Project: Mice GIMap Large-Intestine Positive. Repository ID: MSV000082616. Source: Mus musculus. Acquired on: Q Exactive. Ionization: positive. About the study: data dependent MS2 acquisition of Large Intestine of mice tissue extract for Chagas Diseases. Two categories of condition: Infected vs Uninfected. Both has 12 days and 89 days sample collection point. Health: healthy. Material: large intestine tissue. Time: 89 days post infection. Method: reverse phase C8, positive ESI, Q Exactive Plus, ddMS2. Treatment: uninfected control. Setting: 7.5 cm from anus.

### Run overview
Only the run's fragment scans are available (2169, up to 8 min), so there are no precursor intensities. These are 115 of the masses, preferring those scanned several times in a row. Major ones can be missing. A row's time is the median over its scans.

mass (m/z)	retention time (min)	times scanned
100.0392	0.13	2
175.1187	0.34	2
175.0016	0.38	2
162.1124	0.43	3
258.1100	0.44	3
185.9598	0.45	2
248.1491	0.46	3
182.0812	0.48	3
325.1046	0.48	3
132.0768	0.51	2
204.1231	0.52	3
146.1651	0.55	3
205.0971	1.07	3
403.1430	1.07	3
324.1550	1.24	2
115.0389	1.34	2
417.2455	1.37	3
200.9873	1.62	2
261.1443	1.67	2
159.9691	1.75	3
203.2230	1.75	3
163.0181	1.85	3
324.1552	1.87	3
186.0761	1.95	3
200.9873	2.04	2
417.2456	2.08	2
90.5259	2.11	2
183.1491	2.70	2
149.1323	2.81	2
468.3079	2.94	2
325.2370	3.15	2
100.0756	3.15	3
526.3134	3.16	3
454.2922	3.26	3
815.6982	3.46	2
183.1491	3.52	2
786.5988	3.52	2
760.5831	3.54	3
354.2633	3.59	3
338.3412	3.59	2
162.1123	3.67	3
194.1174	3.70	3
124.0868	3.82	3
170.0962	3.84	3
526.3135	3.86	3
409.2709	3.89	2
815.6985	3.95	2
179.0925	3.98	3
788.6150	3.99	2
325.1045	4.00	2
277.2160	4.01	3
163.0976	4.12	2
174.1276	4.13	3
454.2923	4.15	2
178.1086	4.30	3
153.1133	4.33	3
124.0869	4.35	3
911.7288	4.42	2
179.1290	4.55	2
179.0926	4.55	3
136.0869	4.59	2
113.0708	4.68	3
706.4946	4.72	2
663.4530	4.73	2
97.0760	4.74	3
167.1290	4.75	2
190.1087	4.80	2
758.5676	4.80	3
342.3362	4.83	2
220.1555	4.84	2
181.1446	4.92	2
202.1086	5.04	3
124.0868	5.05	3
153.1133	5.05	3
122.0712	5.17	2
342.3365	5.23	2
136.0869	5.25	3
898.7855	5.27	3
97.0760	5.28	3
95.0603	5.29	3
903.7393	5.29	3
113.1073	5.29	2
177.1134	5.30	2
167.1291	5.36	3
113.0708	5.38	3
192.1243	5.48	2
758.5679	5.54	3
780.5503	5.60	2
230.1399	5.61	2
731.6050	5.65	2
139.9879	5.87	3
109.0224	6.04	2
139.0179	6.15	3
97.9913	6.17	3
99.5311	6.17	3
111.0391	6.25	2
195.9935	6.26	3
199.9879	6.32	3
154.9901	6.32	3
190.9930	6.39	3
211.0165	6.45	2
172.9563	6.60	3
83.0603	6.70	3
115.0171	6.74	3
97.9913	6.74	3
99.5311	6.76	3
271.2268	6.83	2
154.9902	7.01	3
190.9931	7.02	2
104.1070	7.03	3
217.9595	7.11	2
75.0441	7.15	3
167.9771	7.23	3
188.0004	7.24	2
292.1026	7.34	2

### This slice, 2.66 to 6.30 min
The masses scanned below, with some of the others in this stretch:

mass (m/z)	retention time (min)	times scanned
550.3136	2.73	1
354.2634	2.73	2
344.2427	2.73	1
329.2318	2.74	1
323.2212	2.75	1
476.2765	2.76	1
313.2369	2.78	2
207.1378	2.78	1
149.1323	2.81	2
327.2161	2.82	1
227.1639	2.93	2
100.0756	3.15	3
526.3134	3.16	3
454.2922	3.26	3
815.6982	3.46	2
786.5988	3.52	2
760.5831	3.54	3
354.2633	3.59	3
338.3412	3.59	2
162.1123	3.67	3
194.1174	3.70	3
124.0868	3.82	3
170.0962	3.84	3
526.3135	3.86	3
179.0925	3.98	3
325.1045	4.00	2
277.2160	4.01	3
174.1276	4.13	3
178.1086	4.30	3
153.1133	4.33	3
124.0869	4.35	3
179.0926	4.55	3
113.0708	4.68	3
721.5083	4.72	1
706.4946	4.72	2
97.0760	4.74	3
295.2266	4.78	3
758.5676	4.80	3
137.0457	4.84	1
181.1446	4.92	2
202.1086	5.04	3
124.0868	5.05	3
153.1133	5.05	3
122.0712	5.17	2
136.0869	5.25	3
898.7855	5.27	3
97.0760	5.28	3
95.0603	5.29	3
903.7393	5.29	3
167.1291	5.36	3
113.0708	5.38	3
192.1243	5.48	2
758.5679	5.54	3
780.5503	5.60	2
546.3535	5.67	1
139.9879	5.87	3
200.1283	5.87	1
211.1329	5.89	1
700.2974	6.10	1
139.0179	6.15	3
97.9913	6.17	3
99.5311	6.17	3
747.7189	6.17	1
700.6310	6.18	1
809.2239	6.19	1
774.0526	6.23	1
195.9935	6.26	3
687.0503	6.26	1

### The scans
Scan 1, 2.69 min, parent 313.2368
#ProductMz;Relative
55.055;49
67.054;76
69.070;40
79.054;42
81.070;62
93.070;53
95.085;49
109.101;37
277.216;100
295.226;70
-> Ion formula C18H33O4+; adduct and structure open.
Fragment ions: 55.055 C4H7+; 67.054 C5H7+; 69.070 C5H9+; 79.054 C6H7+; 81.070 C6H9+; 93.070 C7H9+; 95.085 C7H11+; 109.101 C8H13+; 277.216 C18H29O2+ (2 H2O lost); 295.226 C18H31O3+ (H2O lost)

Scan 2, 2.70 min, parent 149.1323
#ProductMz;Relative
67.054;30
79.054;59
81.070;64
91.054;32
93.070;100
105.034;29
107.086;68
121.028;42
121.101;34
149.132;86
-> Ion formula C11H17+; adduct and structure open.
Fragment ions: 67.054 C5H7+ (C6H10 lost); 79.054 C6H7+ (C5H10 lost); 81.070 C6H9+ (C5H8 lost); 91.054 C7H7+ (C4H10 lost); 93.070 C7H9+ (C4H8 lost); 107.086 C8H11+ (C3H6 lost); 121.101 C9H13+ (C2H4 lost); 149.132 C11H17+ precursor

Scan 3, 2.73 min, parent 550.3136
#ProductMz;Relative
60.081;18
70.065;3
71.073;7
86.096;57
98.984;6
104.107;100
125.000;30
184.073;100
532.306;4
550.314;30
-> Ion formula C26H49NO9P+; adduct and structure open. Likely class: Glycerophospholipids.
Fragment ions: 60.081 C3H10N+; 86.096 C5H12N+; 98.984 H4O4P+; 104.107 C5H14NO+; 125.000 C2H6O4P+; 184.073 C5H15NO4P+; 550.314 C26H49NO9P+ precursor

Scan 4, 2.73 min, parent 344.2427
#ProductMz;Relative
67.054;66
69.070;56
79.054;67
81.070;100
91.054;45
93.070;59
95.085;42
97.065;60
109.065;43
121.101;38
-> Ion formula C18H34NO5+; adduct and structure open.
Fragment ions: 67.054 C5H7+; 69.070 C5H9+; 79.054 C6H7+; 81.070 C6H9+; 91.054 C7H7+; 93.070 C7H9+; 95.085 C7H11+; 97.065 C6H9O+; 109.065 C7H9O+; 121.101 C9H13+

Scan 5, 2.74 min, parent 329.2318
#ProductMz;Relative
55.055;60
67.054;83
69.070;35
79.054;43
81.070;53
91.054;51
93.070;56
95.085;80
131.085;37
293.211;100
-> Ion formula C18H33O5+; adduct and structure open.
Fragment ions: 55.055 C4H7+; 67.054 C5H7+; 69.070 C5H9+; 79.054 C6H7+; 81.070 C6H9+; 91.054 C7H7+; 93.070 C7H9+; 95.085 C7H11+; 131.085 C10H11+; 293.211 C18H29O3+ (2 H2O lost)

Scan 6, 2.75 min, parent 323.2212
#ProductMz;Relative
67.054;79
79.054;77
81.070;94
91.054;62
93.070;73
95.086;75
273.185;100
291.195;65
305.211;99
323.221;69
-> Ion formula C19H31O4+; adduct and structure open.
Fragment ions: 67.054 C5H7+; 79.054 C6H7+; 81.070 C6H9+; 91.054 C7H7+; 93.070 C7H9+; 95.086 C7H11+; 273.185 C18H25O2+; 291.195 C18H27O3+ (CH4O lost); 305.211 C19H29O3+ (H2O lost); 323.221 C19H31O4+ precursor

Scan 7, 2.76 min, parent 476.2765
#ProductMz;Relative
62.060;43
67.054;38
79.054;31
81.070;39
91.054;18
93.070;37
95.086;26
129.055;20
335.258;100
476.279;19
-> [M+H]+ of LPE 18:3, C23H42NO7P (rule-based lipid annotation). The chain is known only by its carbons and double bonds.
Fragment ions: 62.060 C2H8NO+; 67.054 C5H7+; 79.054 C6H7+; 81.070 C6H9+; 91.054 C7H7+; 93.070 C7H9+; 95.086 C7H11+; 129.055 C6H9O3+; 335.258 C21H35O3+; 476.279 C23H43NO7P+ precursor

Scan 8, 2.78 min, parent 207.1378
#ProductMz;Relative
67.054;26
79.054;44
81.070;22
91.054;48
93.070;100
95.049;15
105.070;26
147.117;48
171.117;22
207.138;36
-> Ion formula C13H19O2+; adduct and structure open.
Fragment ions: 67.054 C5H7+; 79.054 C6H7+; 81.070 C6H9+; 91.054 C7H7+; 93.070 C7H9+; 95.049 C6H7O+; 105.070 C8H9+; 147.117 C11H15+ (C2H4O2 lost); 171.117 C13H15+ (2 H2O lost); 207.138 C13H19O2+ precursor

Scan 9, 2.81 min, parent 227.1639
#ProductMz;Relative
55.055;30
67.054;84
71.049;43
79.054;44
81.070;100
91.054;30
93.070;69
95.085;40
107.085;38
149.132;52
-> Ion formula C13H23O3+; adduct and structure open. Likely class: Fatty Acyls.
Fragment ions: 55.055 C4H7+; 67.054 C5H7+; 71.049 C4H7O+; 79.054 C6H7+; 81.070 C6H9+; 91.054 C7H7+; 93.070 C7H9+; 95.085 C7H11+; 107.085 C8H11+; 149.132 C11H17+ (C2H6O3 lost)

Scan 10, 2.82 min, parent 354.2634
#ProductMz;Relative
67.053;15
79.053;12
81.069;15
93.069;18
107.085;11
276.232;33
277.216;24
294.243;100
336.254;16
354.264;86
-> Ion formula C20H36NO4+; adduct and structure open.
Fragment ions: 67.053 C5H7+; 107.085 C8H11+; 276.232 C18H30NO+ (C2H6O3 lost); 277.216 C18H29O2+ (C2H7NO2 lost); 294.243 C18H32NO2+ (C2H4O2 lost); 336.254 C20H34NO3+ (H2O lost); 354.264 C20H36NO4+ precursor

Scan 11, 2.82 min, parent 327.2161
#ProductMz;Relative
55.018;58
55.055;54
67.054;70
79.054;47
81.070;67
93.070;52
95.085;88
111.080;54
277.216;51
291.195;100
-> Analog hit: FA 18:3;O | [M+H]+ | delta +31.9898 | +O2. (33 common, 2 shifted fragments) Likely C18H30O5, observed as [M+H]+. The link is tentative.
Fragment ions: 55.055 C4H7+; 67.054 C5H7+; 79.054 C6H7+; 81.070 C6H9+; 93.070 C7H9+; 95.085 C7H11+; 111.080 C7H11O+; 291.195 C18H27O3+ (2 H2O lost)

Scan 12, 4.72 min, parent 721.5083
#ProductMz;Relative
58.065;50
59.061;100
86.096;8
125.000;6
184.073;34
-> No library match. Formula: undetermined. Low-mass fragments fit 86.096 C5H12N+, 59.061 C2H7N2+, 58.065 C3H8N+.

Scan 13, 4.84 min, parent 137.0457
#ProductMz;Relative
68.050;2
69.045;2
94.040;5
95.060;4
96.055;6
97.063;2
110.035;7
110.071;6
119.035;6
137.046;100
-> Tentatively Hypoxanthine, Oc1ncnc2nc[nH]c12 (C5H4N4O, [M+H]+).

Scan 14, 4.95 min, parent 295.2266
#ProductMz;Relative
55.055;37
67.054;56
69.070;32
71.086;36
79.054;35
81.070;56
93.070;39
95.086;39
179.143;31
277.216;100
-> Tentatively the lipid FA 18:3;O (C18H30O3, [M+H]+).
Fragment ions: 55.055 C4H7+; 67.054 C5H7+; 69.070 C5H9+; 71.086 C5H11+; 79.054 C6H7+; 81.070 C6H9+; 93.070 C7H9+; 95.086 C7H11+; 179.143 C12H19O+; 277.216 C18H29O2+ (H2O lost)

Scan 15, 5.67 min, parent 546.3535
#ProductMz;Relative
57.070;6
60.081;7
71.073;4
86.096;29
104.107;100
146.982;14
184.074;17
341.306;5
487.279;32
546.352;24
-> Likely formula C26H54NO7P ([M+Na]+, ion C26H54NNaO7P+). Likely class: Glycerophospholipids.
Fragment ions: 57.070 C4H9+; 60.081 C3H10N+; 86.096 C5H12N+; 104.107 C5H14NO+; 146.982 C2H5NaO4P+; 341.306 C21H41O3+; 487.279 C23H45NaO7P+ (C3H9N lost); 546.352 C26H54NNaO7P+ precursor

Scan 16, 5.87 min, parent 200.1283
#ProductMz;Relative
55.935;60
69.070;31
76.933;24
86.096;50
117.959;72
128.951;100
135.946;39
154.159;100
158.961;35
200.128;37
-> Ion formula probably C10H18NO3+. The call may need more than this one scan. Much of the strong signal is not assigned to this ion.

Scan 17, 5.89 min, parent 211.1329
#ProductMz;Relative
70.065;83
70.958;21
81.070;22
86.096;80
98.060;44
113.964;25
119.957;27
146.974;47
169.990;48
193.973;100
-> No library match. Formula: undetermined. Low-mass fragments fit 86.096 C5H12N+, 81.070 C6H9+.

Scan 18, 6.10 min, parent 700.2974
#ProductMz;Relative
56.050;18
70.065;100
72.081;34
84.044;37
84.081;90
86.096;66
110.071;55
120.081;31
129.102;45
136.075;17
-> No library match. Ranked ion formulas (unconfirmed): C24H50N3O20+ 0.79. Assuming C24H50N3O20+: assigned ions: 136.075 C8H10NO+, 129.102 C6H13N2O+, 120.081 C8H10N+, 110.071 C5H8N3+, 86.096 C5H12N+, 84.081 C5H10N+, 84.044 C4H6NO+, 72.081 C4H10N+, 70.065 C4H8N+, 56.050 C3H6N+.

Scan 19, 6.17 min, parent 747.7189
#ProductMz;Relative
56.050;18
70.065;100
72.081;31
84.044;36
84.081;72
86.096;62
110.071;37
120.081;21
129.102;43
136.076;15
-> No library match. Formula: undetermined. Low-mass fragments fit 136.076 C8H10NO+, 129.102 C6H13N2O+, 120.081 C8H10N+, 110.071 C5H8N3+, 86.096 C5H12N+, 84.081 C5H10N+, 84.044 C4H6NO+, 72.081 C4H10N+, 70.065 C4H8N+, 56.050 C3H6N+.

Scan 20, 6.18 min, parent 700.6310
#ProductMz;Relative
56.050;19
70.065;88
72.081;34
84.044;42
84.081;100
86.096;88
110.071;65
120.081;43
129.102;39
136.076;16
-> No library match. Formula: undetermined. Low-mass fragments fit 136.076 C8H10NO+, 129.102 C6H13N2O+, 120.081 C8H10N+, 110.071 C5H8N3+, 86.096 C5H12N+, 84.081 C5H10N+, 84.044 C4H6NO+, 72.081 C4H10N+, 70.065 C4H8N+, 56.050 C3H6N+.

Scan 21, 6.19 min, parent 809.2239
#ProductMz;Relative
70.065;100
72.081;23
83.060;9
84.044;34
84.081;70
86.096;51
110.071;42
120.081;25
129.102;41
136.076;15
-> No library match. Formula: undetermined. Low-mass fragments fit 136.076 C8H10NO+, 129.102 C6H13N2O+, 120.081 C8H10N+, 110.071 C5H8N3+, 86.096 C5H12N+, 84.081 C5H10N+, 84.044 C4H6NO+, 83.060 C4H7N2+, 72.081 C4H10N+, 70.065 C4H8N+.

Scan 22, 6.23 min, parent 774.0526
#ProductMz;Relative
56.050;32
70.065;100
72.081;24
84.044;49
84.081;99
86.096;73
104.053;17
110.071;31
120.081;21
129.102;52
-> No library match. Formula: undetermined. Low-mass fragments fit 129.102 C6H13N2O+, 120.081 C8H10N+, 110.071 C5H8N3+, 86.096 C5H12N+, 84.081 C5H10N+, 84.044 C4H6NO+, 72.081 C4H10N+, 70.065 C4H8N+, 56.050 C3H6N+.

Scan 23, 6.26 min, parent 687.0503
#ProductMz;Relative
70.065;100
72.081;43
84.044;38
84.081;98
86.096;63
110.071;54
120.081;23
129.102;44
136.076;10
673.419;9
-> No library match. Formula: undetermined. Low-mass fragments fit 136.076 C8H10NO+, 129.102 C6H13N2O+, 120.081 C8H10N+, 110.071 C5H8N3+, 86.096 C5H12N+, 84.081 C5H10N+, 84.044 C4H6NO+, 72.081 C4H10N+, 70.065 C4H8N+.

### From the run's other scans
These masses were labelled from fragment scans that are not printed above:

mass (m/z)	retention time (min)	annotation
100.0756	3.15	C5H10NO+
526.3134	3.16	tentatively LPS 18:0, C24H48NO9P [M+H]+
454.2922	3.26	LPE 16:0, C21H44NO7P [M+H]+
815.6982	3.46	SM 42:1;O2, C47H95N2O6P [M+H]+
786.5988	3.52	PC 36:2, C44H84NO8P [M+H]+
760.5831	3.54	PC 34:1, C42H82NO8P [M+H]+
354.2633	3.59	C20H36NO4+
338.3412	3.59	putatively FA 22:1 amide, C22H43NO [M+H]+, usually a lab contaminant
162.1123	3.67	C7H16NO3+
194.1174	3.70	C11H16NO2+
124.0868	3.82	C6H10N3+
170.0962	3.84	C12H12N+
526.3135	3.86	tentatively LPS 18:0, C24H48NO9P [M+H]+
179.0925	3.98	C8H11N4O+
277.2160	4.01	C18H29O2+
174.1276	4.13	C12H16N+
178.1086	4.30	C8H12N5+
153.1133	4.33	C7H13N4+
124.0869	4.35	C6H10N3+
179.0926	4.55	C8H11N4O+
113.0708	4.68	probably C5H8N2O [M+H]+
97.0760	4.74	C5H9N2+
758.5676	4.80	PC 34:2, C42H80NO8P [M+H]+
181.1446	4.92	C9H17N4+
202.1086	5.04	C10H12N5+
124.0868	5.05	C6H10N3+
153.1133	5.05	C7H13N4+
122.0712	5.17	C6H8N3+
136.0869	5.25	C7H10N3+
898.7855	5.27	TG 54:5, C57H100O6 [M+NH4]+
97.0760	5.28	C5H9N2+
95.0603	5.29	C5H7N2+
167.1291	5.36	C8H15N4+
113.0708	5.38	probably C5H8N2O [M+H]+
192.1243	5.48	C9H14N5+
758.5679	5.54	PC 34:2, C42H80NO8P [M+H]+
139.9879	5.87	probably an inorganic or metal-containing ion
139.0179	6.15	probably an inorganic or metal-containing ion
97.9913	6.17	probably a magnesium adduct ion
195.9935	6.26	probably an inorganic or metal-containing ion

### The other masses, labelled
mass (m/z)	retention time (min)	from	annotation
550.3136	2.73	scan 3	C26H49NO9P+
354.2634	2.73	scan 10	C20H36NO4+
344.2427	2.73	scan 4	C18H34NO5+
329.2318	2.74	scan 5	C18H33O5+
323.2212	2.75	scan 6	C19H31O4+
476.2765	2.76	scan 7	LPE 18:3, C23H42NO7P [M+H]+
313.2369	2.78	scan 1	C18H33O4+
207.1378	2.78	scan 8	C13H19O2+
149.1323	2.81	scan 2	C11H17+
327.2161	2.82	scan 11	probably C18H30O5 [M+H]+
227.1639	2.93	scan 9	C13H23O3+
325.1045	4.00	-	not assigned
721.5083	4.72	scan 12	not assigned
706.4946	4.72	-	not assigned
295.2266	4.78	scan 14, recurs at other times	tentatively FA 18:3;O, C18H30O3 [M+H]+ (perhaps background, or a peak's tail)
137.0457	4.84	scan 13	tentatively Hypoxanthine, C5H4N4O [M+H]+
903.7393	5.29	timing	probably [M+Na]+ of the molecule that gives 898.7855 (TG 54:5)
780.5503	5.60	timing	probably [M+Na]+ of the molecule that gives 758.5679 (PC 34:2)
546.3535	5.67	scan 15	probably C26H54NO7P [M+Na]+
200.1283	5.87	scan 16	tentatively C10H18NO3+ (the spectrum may be mixed)
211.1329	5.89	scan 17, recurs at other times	not assigned (perhaps background, or a peak's tail)
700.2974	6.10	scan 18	not assigned
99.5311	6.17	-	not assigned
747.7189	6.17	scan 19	not assigned
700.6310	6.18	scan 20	not assigned
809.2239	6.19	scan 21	not assigned
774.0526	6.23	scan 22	not assigned
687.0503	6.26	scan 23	not assigned

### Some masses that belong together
- At 5.27 min, 2 masses probably come from one molecule, TG 54:5 (C57H100O6): 898.7855 [M+NH4]+ and 903.7393 [M+Na]+.
- At 5.54 min, 2 masses probably come from one molecule, PC 34:2 (C42H80NO8P): 758.5679 [M+H]+ and 780.5503 [M+Na]+.